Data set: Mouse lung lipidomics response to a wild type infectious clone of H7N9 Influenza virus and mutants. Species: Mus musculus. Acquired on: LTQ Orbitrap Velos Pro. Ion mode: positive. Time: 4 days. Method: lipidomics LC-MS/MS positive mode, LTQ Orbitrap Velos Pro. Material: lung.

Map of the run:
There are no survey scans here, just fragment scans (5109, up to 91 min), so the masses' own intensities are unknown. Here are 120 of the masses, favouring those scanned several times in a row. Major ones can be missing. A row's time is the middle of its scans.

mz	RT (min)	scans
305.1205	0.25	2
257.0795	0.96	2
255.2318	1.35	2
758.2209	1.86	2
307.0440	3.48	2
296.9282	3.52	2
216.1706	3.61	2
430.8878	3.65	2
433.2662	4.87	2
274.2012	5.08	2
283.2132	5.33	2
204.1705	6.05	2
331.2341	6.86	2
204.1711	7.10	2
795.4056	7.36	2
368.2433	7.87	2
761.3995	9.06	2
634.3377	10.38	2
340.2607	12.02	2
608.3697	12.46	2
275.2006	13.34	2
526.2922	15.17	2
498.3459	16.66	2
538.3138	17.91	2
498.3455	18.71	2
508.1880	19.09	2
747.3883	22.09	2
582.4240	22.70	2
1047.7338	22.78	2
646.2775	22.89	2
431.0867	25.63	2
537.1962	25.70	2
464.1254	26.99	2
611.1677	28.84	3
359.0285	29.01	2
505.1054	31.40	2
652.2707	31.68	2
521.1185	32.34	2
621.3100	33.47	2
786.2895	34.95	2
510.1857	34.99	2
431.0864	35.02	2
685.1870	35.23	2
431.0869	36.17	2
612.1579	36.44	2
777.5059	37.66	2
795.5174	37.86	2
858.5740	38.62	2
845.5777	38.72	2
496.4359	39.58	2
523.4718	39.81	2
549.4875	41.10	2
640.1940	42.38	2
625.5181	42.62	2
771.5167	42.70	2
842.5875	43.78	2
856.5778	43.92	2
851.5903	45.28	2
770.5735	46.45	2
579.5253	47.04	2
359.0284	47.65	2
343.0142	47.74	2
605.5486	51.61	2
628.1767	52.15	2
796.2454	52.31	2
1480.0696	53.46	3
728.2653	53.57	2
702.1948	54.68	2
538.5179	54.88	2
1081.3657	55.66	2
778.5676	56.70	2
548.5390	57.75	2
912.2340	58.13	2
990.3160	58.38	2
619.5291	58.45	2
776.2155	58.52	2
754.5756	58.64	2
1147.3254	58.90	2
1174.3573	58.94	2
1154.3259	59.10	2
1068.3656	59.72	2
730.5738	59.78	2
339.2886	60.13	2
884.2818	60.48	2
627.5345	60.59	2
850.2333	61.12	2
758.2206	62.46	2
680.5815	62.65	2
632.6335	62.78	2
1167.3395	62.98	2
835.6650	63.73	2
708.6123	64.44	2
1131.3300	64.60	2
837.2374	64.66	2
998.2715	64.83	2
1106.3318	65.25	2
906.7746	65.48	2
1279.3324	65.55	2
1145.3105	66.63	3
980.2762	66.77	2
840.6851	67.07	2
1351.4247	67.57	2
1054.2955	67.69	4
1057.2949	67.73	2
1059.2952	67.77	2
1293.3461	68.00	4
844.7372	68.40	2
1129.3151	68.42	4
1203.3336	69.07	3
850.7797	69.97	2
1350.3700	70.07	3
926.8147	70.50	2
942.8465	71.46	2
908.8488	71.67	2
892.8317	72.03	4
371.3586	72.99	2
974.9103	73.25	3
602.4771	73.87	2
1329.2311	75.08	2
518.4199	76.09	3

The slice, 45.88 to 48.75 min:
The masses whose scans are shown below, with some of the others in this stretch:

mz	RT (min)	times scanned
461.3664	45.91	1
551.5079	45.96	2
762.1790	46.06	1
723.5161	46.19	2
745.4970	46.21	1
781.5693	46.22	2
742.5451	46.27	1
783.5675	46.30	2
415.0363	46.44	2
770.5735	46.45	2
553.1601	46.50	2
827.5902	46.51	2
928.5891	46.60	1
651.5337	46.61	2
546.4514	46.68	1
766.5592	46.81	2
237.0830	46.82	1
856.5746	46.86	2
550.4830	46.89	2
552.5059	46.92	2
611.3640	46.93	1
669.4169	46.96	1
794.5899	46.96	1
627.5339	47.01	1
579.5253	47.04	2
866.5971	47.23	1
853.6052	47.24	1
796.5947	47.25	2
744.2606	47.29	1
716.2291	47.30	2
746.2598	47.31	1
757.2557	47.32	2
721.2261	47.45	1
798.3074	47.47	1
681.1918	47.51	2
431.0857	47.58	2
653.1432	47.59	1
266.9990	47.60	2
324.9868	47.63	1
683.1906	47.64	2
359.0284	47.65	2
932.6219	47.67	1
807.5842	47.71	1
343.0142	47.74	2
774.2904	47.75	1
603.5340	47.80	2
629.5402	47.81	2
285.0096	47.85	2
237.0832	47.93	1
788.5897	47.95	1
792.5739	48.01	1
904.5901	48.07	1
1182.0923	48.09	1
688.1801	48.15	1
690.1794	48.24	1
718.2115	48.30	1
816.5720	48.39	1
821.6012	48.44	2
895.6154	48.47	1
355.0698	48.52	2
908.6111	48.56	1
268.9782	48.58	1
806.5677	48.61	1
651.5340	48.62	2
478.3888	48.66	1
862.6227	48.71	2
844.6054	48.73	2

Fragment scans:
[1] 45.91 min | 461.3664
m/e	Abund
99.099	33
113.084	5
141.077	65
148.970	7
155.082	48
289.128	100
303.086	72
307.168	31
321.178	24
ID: Low-mass fragments fit 155.082 C7H11N2O2+, 141.077 C5H9N4O+.

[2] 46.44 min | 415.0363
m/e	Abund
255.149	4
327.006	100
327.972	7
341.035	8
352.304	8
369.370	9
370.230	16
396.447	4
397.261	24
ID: Likely inorganic or metal-containing ion. A better scan would help confirm this.

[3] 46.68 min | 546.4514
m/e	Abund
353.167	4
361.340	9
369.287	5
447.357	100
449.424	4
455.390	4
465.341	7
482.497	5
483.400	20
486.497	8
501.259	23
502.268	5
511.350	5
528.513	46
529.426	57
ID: Tentative composition C34H60NO4+. Some main peaks are unassigned, so the spectrum may be mixed.

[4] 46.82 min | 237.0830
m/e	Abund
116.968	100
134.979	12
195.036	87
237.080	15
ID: Likely inorganic or metal-containing ion.

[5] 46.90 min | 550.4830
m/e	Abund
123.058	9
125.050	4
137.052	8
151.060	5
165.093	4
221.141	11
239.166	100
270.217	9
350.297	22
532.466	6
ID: Ranked ion formulas (unconfirmed): C34H64NO4+, score 0.15.

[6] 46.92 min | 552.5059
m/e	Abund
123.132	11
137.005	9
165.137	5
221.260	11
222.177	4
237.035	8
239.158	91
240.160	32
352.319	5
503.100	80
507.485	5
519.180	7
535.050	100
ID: Tentative composition C35H67O4+. What was isolated is the M+1 isotope of that ion.

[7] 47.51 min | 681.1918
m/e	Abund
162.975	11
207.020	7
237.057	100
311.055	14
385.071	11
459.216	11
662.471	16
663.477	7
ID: Ranked ion formulas (unconfirmed): C33H33N2O14+, score 0.28.

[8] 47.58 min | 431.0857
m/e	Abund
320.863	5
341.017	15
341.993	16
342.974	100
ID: Ranked ion formulas (unconfirmed): C15H19N4O9S+, score 0.09.

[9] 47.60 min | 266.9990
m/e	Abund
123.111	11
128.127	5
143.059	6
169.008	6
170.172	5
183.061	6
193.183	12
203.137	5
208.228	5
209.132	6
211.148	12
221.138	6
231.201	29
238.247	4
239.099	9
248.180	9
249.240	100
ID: Likely inorganic or metal-containing ion. A better scan would help confirm this.

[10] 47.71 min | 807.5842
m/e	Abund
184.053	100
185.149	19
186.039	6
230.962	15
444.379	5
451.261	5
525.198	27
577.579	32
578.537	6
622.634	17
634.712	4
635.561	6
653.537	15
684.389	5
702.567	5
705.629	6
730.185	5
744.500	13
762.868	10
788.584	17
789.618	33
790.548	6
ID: Tentative composition C42H84N2O10P+. A better scan would help confirm this.

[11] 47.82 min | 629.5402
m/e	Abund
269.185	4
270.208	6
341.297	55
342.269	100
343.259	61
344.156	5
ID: Tentative composition C41H71O4+. What was isolated is the M+2 isotope of that ion.

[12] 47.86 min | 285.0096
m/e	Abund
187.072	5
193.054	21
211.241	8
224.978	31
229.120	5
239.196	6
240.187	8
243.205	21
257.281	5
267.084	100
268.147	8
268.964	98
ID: Likely inorganic or metal-containing ion. A better scan would help confirm this.

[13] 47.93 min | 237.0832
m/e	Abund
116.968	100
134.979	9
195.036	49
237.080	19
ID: Likely inorganic or metal-containing ion.

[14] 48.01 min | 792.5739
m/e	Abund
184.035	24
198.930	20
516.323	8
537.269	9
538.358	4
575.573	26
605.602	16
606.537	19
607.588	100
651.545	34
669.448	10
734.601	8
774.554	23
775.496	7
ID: Tentative composition C42H83NO10P+.
Annotated peaks:
  m/z 651.545 C39H73NO6+•

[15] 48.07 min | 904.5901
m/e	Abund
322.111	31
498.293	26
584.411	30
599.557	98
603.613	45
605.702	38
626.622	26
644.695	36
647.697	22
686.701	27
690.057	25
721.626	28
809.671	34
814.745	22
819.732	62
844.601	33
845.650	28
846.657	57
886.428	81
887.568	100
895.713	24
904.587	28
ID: Tentative composition C47H87NO13P+. A better scan would help confirm this.

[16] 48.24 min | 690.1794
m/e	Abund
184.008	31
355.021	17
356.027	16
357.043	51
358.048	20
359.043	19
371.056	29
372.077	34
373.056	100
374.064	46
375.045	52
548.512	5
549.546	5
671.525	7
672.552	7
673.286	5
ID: Ranked ion formulas (unconfirmed): C28H37NO17P+, score 0.10.

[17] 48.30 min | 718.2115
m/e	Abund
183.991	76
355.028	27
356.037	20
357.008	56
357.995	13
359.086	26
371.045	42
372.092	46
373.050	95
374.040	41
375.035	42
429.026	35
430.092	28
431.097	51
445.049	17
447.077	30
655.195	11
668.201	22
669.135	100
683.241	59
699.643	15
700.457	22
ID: Ranked ion formulas (unconfirmed): C29H40N3O16S+, score 0.10.

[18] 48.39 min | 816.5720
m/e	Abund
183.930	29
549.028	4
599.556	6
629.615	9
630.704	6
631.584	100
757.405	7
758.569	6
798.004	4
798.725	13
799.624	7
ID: A weak lead: PS 38:2, C44H82NO10P, [M+H]+. A better scan would help confirm this.
Annotated peaks:
  m/z 758.569 C42H81NO8P+ loss of C2H2O2

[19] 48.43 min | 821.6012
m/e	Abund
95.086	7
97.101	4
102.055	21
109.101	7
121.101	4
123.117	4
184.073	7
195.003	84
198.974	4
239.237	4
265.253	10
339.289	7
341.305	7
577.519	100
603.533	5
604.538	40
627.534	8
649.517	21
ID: Low-mass fragments fit 109.101 C8H13+, 102.055 C4H8NO2+, 95.086 C7H11+.

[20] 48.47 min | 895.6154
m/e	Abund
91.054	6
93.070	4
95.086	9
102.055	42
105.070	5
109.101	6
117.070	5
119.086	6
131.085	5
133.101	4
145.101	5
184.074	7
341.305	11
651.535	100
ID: A weak lead: PS 43:6, C49H84NO10P, [M+NH4]+.
Annotated peaks:
  m/z 341.305 C21H41O3+
  m/z 184.074 C5H15NO4P+
  m/z 145.101 C11H13+
  m/z 133.101 C10H13+
  m/z 131.085 C10H11+
  m/z 119.086 C9H11+
  m/z 117.070 C9H9+
  m/z 109.101 C8H13+
  m/z 105.070 C8H9+
  m/z 102.055 C4H8NO2+
  m/z 95.086 C7H11+
  m/z 93.070 C7H9+
  m/z 91.054 C7H7+

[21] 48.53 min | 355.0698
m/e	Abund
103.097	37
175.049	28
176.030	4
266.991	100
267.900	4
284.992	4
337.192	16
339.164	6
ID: Likely siloxane background ion. A better scan would help confirm this.

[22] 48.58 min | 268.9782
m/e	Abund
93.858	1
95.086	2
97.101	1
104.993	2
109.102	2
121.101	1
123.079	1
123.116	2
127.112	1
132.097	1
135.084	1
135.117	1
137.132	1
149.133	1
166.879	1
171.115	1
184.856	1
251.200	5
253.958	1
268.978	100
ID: No annotation.

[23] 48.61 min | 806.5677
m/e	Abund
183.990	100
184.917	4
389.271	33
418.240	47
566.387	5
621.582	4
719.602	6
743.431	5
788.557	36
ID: Tentative composition C46H81NO8P+. This ion alone may not settle the call.

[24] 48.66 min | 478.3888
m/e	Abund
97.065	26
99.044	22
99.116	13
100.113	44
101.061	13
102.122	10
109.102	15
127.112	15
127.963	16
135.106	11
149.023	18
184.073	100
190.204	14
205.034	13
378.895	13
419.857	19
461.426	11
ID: Low-mass fragments fit 127.112 C8H15O+, 109.102 C8H13+, 100.113 C6H14N+, 99.116 C7H15+, 99.044 C5H7O2+, 97.065 C6H9O+.

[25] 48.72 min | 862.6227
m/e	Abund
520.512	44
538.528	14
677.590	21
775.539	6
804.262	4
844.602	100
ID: Tentative composition C46H88NO13+.

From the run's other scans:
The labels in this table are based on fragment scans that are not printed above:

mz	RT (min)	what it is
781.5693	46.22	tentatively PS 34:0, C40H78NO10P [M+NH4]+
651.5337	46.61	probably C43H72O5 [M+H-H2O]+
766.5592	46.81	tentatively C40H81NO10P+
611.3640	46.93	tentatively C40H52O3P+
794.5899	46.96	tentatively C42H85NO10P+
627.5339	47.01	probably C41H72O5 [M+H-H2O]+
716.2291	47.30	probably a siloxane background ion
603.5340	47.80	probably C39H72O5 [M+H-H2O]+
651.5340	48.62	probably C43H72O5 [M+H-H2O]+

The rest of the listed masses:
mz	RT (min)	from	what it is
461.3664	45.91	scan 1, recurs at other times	unlabelled (perhaps background, or a peak's tail)
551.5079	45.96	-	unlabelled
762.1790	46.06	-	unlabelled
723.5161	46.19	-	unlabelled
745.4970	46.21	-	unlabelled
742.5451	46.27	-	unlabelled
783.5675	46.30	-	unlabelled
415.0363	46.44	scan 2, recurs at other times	probably an inorganic or metal-containing ion (perhaps background, or a peak's tail)
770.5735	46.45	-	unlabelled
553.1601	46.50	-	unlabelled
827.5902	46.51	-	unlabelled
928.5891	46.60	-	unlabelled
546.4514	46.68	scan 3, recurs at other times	tentatively C34H60NO4+ (the spectrum may be mixed) (perhaps background, or a peak's tail)
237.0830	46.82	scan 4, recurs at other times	probably an inorganic or metal-containing ion (perhaps background, or a peak's tail)
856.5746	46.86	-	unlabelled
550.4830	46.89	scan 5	unlabelled
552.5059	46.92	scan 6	perhaps an isotope peak of C35H67O4+
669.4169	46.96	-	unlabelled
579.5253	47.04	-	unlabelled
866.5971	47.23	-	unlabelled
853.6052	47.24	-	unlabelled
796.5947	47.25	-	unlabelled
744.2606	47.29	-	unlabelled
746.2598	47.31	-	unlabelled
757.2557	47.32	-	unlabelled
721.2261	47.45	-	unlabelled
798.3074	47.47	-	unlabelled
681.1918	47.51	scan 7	unlabelled
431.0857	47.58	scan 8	unlabelled
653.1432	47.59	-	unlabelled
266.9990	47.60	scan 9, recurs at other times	probably an inorganic or metal-containing ion (perhaps background, or a peak's tail)
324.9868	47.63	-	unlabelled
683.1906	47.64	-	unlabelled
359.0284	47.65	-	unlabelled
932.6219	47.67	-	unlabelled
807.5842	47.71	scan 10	tentatively C42H84N2O10P+
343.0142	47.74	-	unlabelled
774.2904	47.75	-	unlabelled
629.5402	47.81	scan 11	perhaps an isotope peak of C41H71O4+
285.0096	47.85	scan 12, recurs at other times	probably an inorganic or metal-containing ion (perhaps background, or a peak's tail)
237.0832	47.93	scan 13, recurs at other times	probably an inorganic or metal-containing ion (perhaps background, or a peak's tail)
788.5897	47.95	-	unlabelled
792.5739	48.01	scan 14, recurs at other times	tentatively C42H83NO10P+ (perhaps background, or a peak's tail)
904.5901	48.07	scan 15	tentatively C47H87NO13P+
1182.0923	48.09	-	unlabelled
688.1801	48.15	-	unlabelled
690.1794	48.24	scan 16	unlabelled
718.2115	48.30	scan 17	unlabelled
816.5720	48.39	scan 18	tentatively PS 38:2, C44H82NO10P [M+H]+
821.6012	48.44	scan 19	unlabelled
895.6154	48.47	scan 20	tentatively PS 43:6, C49H84NO10P [M+NH4]+
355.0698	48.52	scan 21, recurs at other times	probably a siloxane background ion (perhaps background, or a peak's tail)
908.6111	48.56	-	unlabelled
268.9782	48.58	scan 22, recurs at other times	unlabelled (perhaps background, or a peak's tail)
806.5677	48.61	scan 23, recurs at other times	tentatively C46H81NO8P+ (perhaps background, or a peak's tail)
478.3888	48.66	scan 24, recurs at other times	unlabelled (perhaps background, or a peak's tail)
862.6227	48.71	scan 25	tentatively C46H88NO13+
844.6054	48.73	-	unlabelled